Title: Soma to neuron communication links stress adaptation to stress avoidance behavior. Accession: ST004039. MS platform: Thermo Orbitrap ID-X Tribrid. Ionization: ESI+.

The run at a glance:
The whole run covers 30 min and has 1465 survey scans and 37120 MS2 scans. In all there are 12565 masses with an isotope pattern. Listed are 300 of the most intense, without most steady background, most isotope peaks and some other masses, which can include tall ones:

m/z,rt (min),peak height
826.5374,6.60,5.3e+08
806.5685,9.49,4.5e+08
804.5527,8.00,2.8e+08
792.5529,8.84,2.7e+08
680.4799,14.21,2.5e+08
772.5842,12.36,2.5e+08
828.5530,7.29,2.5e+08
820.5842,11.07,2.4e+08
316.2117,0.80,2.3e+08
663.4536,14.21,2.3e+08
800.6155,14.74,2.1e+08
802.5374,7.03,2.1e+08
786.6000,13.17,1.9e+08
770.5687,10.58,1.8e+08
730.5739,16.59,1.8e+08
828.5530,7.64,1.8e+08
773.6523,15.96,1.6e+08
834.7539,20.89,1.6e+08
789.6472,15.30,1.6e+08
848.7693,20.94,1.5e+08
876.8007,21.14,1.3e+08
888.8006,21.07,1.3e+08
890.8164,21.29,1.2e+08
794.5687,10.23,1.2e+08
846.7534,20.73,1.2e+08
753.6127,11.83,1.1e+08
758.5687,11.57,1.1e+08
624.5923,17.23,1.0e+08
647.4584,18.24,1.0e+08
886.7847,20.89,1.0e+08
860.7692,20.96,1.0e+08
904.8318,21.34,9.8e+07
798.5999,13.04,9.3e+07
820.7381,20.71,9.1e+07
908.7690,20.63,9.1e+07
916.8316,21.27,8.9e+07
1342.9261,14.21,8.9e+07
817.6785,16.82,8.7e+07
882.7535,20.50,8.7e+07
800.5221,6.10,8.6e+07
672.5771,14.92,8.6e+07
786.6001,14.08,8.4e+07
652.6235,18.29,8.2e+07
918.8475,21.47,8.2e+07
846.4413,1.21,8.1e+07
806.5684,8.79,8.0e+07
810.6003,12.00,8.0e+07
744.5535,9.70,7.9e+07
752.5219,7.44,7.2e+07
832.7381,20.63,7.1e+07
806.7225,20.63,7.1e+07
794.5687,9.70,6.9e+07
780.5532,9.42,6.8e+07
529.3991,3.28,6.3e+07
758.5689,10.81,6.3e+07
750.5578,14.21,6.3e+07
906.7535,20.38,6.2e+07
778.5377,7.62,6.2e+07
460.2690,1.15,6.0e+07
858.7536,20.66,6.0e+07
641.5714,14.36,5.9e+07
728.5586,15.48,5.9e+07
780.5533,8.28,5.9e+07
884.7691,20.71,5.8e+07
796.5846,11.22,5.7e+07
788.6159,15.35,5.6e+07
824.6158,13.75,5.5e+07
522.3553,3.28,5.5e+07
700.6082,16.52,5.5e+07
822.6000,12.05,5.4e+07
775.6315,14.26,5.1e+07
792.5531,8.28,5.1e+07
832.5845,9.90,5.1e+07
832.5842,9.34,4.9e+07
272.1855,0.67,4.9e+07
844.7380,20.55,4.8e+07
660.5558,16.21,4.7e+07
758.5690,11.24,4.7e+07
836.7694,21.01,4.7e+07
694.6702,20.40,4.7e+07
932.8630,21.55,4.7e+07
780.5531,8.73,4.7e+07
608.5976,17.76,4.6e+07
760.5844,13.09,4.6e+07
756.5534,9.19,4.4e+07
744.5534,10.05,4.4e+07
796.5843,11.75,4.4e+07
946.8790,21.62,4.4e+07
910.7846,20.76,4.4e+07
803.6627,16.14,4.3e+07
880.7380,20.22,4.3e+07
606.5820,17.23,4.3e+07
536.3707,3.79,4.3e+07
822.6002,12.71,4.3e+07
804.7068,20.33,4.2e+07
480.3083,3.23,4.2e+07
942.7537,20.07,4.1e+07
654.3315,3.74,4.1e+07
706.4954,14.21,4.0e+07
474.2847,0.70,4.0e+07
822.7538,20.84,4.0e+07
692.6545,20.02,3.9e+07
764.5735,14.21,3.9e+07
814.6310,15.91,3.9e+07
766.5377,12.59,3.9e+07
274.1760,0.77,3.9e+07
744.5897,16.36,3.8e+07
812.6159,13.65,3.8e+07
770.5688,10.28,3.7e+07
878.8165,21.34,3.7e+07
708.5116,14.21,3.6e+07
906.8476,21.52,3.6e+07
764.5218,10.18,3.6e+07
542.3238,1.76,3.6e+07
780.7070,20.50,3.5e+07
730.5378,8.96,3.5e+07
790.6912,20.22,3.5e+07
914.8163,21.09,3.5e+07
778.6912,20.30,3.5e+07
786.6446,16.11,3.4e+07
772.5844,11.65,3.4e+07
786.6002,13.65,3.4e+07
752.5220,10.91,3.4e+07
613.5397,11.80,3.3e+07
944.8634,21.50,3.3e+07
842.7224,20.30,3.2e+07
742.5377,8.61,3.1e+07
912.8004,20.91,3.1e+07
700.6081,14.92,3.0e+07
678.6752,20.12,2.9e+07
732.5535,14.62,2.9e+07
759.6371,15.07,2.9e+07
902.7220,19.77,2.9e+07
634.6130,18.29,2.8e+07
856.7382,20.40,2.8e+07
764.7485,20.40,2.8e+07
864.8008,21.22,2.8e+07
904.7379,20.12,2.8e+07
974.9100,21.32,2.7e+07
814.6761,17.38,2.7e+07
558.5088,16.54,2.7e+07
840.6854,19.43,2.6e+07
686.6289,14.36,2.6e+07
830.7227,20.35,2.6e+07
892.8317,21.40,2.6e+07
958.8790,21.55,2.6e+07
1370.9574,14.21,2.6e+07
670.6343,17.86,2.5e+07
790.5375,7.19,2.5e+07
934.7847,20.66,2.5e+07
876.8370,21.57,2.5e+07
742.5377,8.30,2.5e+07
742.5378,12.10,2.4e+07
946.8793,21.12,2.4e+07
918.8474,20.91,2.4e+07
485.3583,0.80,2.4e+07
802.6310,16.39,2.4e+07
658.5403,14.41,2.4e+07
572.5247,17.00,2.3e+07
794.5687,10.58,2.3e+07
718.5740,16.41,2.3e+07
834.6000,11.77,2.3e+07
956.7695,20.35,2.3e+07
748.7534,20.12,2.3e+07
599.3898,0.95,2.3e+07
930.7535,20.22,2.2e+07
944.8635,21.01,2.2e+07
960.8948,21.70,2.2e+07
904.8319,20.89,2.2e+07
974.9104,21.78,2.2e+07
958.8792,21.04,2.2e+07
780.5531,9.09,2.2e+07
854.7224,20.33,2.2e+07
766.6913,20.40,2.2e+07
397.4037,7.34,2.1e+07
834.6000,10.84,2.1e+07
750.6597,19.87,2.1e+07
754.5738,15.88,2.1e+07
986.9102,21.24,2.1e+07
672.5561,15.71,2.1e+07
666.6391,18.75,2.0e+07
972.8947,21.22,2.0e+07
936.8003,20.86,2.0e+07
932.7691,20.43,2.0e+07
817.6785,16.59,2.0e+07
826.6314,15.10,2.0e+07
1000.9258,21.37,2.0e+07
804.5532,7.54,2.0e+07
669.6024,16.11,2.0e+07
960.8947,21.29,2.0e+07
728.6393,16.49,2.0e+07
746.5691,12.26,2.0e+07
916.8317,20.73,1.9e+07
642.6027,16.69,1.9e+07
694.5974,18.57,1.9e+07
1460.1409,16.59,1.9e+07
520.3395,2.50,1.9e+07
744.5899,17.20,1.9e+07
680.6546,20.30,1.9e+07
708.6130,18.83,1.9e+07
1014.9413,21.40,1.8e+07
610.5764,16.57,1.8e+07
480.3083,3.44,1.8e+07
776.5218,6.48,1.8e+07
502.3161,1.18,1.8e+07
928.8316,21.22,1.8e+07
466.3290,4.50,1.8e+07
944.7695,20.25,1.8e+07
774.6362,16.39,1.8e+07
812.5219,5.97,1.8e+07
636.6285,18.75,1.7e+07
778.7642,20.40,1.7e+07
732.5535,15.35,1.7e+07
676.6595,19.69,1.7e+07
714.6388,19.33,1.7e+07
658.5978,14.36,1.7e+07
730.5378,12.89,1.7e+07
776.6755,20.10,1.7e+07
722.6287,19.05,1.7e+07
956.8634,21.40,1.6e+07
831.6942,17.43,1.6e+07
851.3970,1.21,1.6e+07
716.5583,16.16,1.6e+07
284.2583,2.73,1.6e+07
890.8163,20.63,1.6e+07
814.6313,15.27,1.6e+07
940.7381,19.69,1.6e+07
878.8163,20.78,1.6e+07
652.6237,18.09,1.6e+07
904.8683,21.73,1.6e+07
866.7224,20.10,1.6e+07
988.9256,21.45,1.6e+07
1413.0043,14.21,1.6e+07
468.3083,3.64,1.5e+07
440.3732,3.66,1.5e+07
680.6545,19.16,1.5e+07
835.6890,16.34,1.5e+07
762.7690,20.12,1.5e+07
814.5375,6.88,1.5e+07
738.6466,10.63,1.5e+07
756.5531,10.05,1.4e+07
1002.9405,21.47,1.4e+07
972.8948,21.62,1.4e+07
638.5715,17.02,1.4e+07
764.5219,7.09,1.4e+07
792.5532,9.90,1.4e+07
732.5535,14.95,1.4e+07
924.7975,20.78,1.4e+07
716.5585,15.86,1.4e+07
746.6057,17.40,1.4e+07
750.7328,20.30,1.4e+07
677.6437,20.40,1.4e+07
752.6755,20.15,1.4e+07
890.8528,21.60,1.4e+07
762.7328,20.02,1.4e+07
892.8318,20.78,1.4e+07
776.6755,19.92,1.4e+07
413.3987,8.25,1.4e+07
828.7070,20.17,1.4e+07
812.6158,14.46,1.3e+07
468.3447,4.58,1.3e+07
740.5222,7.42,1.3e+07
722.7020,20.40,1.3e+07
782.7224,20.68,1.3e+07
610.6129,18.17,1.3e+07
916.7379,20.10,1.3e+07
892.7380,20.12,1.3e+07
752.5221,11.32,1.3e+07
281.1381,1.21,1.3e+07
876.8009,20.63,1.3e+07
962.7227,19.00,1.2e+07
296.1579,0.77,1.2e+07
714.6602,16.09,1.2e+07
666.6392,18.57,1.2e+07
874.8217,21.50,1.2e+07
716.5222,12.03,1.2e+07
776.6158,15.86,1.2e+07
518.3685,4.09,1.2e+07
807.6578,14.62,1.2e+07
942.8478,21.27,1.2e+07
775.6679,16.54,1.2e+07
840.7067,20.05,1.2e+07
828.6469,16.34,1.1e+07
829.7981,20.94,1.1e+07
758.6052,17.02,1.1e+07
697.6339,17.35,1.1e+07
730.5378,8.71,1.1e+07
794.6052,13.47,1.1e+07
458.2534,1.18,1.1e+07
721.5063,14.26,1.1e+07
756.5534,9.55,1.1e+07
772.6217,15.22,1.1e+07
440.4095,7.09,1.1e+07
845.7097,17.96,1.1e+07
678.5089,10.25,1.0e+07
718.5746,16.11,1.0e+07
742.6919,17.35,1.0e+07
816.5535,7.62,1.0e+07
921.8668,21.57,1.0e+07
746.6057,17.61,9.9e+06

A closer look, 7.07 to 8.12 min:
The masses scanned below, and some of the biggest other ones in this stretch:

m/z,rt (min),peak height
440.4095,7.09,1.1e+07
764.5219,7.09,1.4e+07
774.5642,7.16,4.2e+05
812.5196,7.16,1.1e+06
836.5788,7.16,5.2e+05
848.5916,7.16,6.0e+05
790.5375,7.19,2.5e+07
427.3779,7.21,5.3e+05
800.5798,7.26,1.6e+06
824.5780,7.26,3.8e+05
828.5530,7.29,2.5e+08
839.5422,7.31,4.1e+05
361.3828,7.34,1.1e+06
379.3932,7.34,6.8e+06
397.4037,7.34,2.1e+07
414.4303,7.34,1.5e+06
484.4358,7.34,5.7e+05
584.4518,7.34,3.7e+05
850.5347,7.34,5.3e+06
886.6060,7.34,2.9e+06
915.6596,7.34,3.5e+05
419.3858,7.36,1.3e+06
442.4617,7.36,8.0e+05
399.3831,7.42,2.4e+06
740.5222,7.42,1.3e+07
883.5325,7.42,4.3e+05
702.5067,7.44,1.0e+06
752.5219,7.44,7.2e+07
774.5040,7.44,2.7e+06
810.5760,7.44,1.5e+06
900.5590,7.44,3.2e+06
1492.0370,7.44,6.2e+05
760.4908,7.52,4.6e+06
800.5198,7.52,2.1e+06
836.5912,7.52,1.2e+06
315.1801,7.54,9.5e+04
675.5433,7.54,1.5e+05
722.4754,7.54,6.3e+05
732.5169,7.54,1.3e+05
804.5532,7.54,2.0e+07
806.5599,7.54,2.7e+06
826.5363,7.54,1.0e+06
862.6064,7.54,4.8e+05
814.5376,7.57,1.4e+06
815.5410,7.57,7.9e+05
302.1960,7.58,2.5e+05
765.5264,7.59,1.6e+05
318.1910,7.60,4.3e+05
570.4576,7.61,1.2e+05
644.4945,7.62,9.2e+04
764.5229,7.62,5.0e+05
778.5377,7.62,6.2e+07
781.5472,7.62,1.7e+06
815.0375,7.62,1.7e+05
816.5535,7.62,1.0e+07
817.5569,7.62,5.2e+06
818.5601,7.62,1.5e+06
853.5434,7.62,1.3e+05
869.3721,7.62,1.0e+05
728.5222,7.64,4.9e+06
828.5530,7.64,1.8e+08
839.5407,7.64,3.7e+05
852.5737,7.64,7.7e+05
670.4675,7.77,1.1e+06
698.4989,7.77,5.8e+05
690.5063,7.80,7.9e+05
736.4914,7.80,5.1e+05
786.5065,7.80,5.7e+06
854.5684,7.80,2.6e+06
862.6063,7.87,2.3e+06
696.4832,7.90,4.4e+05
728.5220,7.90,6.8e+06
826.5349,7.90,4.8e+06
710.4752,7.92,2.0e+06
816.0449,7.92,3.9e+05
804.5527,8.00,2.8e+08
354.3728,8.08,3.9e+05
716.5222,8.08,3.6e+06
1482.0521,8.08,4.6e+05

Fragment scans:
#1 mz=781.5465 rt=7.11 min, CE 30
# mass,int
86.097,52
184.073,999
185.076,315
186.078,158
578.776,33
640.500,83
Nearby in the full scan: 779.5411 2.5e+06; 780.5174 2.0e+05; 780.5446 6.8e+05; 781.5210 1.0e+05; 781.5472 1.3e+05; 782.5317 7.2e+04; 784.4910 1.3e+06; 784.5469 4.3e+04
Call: Best ion formula, uncertain: C43H78N2O8P+. Another ion of the same compound would help confirm this. (p = 0.75)

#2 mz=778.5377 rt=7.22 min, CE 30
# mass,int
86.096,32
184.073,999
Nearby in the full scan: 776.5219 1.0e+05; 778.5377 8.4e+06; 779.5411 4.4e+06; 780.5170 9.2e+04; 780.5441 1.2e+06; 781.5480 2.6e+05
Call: Ion C44H77NO8P+, likely [M+H]+ of C44H76NO8P; structure open. (p = 0.97) Class: Glycerophospholipids.

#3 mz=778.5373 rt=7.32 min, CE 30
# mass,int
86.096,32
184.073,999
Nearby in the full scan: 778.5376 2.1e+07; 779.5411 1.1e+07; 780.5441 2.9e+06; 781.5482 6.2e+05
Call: Ion C44H77NO8P+, likely [M+H]+ of C44H76NO8P; structure open. (p = 0.97) Class: Glycerophospholipids.

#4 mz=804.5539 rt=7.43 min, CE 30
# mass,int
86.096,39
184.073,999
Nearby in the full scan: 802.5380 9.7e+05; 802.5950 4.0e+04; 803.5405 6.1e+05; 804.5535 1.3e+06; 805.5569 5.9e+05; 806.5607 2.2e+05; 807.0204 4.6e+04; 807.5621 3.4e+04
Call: [M+H]+ of PC 38:7, C46H78NO8P. (p = 1.00)

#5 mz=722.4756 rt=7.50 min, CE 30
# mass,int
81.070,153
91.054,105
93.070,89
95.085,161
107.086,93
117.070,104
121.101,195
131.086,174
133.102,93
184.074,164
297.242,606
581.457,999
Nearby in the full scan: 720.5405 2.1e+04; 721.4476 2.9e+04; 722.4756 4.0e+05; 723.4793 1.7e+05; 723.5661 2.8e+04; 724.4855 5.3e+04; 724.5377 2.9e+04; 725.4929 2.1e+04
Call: Assigned ions: 297.242 C18H33O3+, 121.101 C9H13+. Ion formula C40H69NO8P+; adduct and structure open. (p = 1.00) Class: Glycerophospholipids.

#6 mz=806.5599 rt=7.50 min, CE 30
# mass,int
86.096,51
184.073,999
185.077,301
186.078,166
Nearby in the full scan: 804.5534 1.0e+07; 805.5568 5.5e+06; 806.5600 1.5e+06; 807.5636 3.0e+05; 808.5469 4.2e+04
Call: Probably PC 38:7, C46H78NO8P, as [M+H]+. The selected precursor is its M+2 isotope peak. (p = 0.88)

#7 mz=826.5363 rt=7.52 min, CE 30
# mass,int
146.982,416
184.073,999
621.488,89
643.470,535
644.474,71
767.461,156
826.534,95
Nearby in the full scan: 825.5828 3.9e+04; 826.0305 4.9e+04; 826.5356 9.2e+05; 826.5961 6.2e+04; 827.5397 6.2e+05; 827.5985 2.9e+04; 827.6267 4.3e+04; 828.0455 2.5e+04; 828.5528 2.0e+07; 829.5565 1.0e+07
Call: Appears at about the same time as scan 4, and the two masses fit one molecule, C46H78NO8P, as [M+H]+ there and [M+Na]+ here. That would make the ion C46H78NNaO8P+.

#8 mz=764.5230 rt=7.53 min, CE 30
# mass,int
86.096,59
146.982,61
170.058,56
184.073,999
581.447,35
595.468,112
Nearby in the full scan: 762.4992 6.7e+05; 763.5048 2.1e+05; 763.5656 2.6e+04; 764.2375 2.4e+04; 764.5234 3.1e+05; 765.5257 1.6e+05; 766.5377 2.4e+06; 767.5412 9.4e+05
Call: Assigned product ions: 595.468 C32H68O7P+, 184.073 C5H15NO4P+, 86.096 C5H12N+. [M+H]+ of C43H74NO8P; a weak lead is CCC=CCC=CCC=CCCCCCCCC(=O)OC(COC(=O)CCCCC=CCC=CCC=CCCCCC)COP(=O)(O)OCCN(C)C or something close to it. (p = 0.51) Class: Glycerophospholipids.

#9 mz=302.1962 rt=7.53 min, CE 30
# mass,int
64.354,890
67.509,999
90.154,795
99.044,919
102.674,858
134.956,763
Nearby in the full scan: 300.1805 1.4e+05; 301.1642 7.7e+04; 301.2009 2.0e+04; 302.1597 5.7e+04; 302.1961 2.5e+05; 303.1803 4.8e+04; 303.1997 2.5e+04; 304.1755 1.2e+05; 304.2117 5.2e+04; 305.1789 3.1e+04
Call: Best ion formula, uncertain: C15H28NO5+. A better scan would help confirm this. Much of the strong signal is not assigned to this ion.

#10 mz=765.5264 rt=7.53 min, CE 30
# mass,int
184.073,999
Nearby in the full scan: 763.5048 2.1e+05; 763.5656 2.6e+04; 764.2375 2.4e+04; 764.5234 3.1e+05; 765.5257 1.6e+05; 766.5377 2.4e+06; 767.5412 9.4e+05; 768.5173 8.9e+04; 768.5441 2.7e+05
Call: Ion C43H75NO8P+, likely [M+H]+ of C43H74NO8P; structure open. (p = 0.86) Class: Glycerophospholipids. The selected precursor is its M+1 isotope peak.

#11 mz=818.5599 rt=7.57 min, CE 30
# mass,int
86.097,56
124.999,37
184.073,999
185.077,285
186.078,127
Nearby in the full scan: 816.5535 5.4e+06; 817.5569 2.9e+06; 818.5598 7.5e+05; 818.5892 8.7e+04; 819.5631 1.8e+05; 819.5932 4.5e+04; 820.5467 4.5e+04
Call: Best ion formula, uncertain: C47H79NO8P+.

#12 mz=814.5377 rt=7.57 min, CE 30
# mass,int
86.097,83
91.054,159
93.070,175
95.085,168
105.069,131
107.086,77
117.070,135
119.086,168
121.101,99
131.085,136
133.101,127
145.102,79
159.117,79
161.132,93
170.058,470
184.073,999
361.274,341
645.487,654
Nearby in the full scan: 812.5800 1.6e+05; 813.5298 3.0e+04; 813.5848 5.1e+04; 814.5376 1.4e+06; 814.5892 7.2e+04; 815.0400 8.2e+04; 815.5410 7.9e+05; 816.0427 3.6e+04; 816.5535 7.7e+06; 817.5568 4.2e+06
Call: Ion C47H77NO8P+, likely [M+H]+ of C47H76NO8P; structure open. (p = 0.99) Class: Glycerophospholipids.

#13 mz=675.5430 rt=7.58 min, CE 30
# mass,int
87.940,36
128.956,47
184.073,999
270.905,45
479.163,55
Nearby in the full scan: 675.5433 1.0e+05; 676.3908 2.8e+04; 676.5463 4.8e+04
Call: Lipid: SM 32:1;O2 (C37H75N2O6P, [M+H]+).

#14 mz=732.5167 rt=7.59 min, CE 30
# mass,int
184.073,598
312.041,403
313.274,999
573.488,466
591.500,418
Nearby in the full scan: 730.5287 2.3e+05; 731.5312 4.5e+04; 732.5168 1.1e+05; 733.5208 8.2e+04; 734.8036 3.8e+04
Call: Best ion formula, uncertain: C39H75NO9P+. (p = 0.84)

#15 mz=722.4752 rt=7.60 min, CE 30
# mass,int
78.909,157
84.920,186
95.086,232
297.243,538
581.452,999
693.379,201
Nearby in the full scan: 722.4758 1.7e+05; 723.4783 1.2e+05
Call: PE 35:6, C40H68NO8P, [M+H]+; phosphatidylethanolamine by its class-specific fragments.

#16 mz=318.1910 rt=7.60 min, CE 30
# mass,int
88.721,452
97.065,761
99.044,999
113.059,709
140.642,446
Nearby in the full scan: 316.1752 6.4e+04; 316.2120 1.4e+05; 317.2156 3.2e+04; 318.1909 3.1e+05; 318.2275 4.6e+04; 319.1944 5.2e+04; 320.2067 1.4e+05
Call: Ion C15H28NO6+, likely [M+NH4]+ of C15H24O6; structure open. (p = 0.77)

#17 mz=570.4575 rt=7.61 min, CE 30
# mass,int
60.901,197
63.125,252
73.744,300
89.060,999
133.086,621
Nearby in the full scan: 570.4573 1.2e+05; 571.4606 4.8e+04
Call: Fragments: 133.086 C6H13O3+, 89.060 C4H9O2+. Ion C29H64NO9+, likely [M+NH4]+ of C29H60O9; structure open. (p = 0.71)

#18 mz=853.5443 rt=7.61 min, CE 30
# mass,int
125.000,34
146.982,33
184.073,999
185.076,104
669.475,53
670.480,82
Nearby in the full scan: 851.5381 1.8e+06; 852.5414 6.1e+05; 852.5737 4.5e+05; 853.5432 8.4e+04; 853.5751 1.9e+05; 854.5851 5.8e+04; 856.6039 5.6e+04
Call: Best ion formula, uncertain: C47H79N2NaO8P+. Another ion of the same compound would help confirm this. (p = 0.62) The spectrum may be mixed.

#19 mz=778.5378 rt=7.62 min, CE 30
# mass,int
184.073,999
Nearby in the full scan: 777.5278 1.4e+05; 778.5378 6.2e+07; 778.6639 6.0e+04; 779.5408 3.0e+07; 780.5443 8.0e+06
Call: Ion C44H77NO8P+, likely [M+H]+ of C44H76NO8P; structure open. (p = 0.97) Class: Glycerophospholipids.

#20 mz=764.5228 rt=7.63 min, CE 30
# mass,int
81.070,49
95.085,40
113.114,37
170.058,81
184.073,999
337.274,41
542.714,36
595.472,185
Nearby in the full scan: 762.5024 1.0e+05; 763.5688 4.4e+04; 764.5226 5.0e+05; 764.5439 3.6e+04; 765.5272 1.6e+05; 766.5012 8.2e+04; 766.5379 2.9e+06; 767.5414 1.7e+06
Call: Ion formula C43H75NO8P+; adduct and structure open. (p = 0.96)

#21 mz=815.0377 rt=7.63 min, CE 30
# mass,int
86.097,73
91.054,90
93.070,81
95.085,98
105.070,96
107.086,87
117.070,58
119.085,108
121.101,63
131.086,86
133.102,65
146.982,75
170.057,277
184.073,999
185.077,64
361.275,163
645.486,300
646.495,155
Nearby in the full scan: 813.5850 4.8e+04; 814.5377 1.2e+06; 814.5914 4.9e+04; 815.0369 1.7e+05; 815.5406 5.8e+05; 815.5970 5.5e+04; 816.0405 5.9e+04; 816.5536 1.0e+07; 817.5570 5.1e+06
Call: Small ions: 119.085 C9H11+, 107.086 C8H11+, 105.070 C8H9+, 95.085 C7H11+, 91.054 C7H7+. No confident formula. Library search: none. The spectrum may be mixed.

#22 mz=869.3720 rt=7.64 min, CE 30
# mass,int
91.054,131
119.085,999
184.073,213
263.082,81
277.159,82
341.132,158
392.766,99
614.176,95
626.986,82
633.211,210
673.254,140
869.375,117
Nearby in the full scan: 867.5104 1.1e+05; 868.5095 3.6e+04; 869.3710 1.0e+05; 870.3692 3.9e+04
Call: Fragments: 341.132 C27H17+, 119.085 C9H11+. Best ion formula, uncertain: C53H59O7P2+. (p = 0.53)

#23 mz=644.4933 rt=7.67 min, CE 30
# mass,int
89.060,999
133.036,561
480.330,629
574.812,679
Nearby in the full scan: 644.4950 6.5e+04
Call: Best ion formula, uncertain: C32H70NO11+. A better scan would help confirm this. (p = 0.70)

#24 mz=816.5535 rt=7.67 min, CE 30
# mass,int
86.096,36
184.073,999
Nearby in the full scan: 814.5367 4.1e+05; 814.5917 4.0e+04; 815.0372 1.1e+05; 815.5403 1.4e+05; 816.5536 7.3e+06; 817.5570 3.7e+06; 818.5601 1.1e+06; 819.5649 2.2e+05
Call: Best ion formula, uncertain: C47H79NO8P+.

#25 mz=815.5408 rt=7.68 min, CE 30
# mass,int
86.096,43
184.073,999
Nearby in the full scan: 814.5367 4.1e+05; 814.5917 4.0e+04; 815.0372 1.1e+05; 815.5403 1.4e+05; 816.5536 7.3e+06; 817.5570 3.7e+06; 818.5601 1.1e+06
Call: Probably PE 42:9, C47H76NO8P, as [M+H]+. The selected precursor is its M+1 isotope peak. (p = 0.86)

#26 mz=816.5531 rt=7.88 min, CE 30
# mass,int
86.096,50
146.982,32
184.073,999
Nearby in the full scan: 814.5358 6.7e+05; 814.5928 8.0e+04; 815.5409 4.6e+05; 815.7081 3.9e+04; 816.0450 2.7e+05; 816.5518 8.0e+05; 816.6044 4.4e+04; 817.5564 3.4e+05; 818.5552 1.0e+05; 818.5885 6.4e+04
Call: Best ion formula, uncertain: C47H79NO8P+.

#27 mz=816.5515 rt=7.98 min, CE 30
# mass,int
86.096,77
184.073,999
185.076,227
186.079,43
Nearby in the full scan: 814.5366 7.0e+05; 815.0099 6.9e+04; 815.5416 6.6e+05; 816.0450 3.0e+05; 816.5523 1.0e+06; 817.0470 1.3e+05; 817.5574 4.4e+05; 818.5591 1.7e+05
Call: Best ion formula, uncertain: C47H79NO8P+.

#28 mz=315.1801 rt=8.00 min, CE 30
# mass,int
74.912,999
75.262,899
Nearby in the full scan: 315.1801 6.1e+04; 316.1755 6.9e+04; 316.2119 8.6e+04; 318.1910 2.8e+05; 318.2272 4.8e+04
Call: Best ion formula, uncertain: C16H27O6+. Another ion of the same compound would help confirm this. Much of the strong signal is not assigned to this ion.

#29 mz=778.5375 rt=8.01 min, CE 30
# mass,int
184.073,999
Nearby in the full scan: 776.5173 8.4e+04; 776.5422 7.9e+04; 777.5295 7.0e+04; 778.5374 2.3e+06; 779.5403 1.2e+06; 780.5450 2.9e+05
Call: Ion C44H77NO8P+, likely [M+H]+ of C44H76NO8P; structure open. (p = 0.96) Class: Glycerophospholipids.

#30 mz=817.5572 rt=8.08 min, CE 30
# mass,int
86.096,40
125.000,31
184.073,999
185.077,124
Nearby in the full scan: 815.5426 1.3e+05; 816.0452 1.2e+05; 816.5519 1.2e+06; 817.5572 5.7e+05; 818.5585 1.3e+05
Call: Best ion formula, uncertain: C47H79NO8P+.

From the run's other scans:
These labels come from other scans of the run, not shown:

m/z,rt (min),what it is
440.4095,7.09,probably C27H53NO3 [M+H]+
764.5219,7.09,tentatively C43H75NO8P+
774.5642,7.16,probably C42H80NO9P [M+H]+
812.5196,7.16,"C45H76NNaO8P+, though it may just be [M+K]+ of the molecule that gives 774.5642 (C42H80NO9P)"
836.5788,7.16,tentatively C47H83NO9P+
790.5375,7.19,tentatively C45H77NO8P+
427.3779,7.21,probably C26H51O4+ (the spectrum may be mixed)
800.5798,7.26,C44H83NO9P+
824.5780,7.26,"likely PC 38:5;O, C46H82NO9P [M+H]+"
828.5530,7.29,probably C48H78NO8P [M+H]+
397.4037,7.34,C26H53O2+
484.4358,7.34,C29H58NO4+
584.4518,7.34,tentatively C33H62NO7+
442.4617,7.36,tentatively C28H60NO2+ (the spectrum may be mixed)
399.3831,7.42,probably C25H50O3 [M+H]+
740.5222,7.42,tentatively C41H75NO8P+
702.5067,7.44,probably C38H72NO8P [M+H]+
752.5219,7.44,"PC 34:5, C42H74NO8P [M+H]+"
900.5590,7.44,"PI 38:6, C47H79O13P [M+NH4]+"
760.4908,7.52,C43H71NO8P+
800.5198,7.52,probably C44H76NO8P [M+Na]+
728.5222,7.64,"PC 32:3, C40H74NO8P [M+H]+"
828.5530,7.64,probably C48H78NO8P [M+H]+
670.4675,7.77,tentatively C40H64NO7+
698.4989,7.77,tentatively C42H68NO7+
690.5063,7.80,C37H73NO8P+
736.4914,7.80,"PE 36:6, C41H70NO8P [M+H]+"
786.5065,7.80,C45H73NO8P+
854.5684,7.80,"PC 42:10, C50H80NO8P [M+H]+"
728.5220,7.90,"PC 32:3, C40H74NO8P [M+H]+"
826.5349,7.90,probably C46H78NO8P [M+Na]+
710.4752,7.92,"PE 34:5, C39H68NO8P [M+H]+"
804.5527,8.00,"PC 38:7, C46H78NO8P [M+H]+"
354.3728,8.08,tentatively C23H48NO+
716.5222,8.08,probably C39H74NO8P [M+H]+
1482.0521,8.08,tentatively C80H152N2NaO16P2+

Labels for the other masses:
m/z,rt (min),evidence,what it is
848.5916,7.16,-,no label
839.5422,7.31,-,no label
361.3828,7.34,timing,probably [M+H-2H2O]+ of the molecule that gives 397.4037 (C26H52O2)
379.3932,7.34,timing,probably [M+H-H2O]+ of the molecule that gives 397.4037 (C26H52O2)
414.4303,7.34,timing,probably [M+NH4]+ of the molecule that gives 397.4037 (C26H52O2)
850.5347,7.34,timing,probably [M+Na]+ of the molecule that gives 828.5530 (C48H78NO8P)
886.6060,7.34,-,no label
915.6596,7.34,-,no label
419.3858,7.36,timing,probably [M+Na]+ of the molecule that gives 397.4037 (C26H52O2)
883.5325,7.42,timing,probably [M+H]+ of the molecule that gives 900.5590 (PI 38:6)
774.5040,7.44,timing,probably [M+Na]+ of the molecule that gives 752.5219 (PC 34:5)
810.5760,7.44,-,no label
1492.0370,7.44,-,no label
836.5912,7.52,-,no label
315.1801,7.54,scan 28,tentatively C16H27O6+ (the spectrum may be mixed)
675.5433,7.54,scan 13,"SM 32:1;O2, C37H75N2O6P [M+H]+"
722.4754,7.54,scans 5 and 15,"PE 35:6, C40H68NO8P [M+H]+"
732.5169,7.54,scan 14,tentatively C39H75NO9P+
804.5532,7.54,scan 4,"PC 38:7, C46H78NO8P [M+H]+"
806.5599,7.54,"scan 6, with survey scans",probably an isotope peak of 804.5532
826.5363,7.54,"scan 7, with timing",probably [M+Na]+ of the molecule that gives 804.5532 (PC 38:7)
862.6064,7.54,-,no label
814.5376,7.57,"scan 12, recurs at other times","probably C47H76NO8P [M+H]+ (perhaps background, or a peak's tail)"
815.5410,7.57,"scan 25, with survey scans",probably an isotope peak of 814.5376
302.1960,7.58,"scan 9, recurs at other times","tentatively C15H28NO5+ (the spectrum may be mixed) (perhaps background, or a peak's tail)"
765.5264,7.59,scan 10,perhaps an isotope peak of C43H75NO8P+
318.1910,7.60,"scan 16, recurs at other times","probably C15H24O6 [M+NH4]+ (perhaps background, or a peak's tail)"
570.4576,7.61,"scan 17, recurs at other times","probably C29H60O9 [M+NH4]+ (perhaps background, or a peak's tail)"
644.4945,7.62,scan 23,tentatively C32H70NO11+
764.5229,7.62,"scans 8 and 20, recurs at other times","tentatively CCC=CCC=CCC=CCCCCCCCC(=O)OC(COC(=O)CCCCC=CCC=CCC=CCCCCC)COP(=O)(O)OCCN(C)C or an isomer, C43H74NO8P [M+H]+ (perhaps background, or a peak's tail)"
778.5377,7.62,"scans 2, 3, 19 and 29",probably C44H76NO8P [M+H]+
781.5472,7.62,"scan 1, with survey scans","probably an isotope peak of 778.5377, and not the ion that its scan alone suggests"
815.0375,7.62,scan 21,no label
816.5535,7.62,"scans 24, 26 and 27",tentatively C47H79NO8P+
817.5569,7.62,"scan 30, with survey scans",probably an isotope peak of 816.5535
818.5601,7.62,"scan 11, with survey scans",probably an isotope peak of 816.5535
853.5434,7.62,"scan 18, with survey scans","probably an isotope peak of 850.5348, and not the ion that its scan alone suggests"
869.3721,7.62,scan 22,tentatively C53H59O7P2+
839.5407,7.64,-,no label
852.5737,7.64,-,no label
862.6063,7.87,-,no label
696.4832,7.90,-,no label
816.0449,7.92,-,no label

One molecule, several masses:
- At 7.29 min, 2 masses probably come from one molecule, C48H78NO8P: 828.5530 [M+H]+ and 850.5347 [M+Na]+.
- At 7.34 min, 5 masses probably come from one molecule, C26H52O2: 397.4037 [M+H]+, 419.3858 [M+Na]+, 414.4303 [M+NH4]+, 379.3932 [M+H-H2O]+ and 361.3828 [M+H-2H2O]+.
- At 7.44 min, 2 masses probably come from one molecule, PC 34:5 (C42H74NO8P): 752.5219 [M+H]+ and 774.5040 [M+Na]+.
- At 7.44 min, 2 masses probably come from one molecule, PI 38:6 (C47H79O13P): 900.5590 [M+NH4]+ and 883.5325 [M+H]+.
- At 7.54 min, 2 masses probably come from one molecule, PC 38:7 (C46H78NO8P): 804.5532 [M+H]+ and 826.5363 [M+Na]+.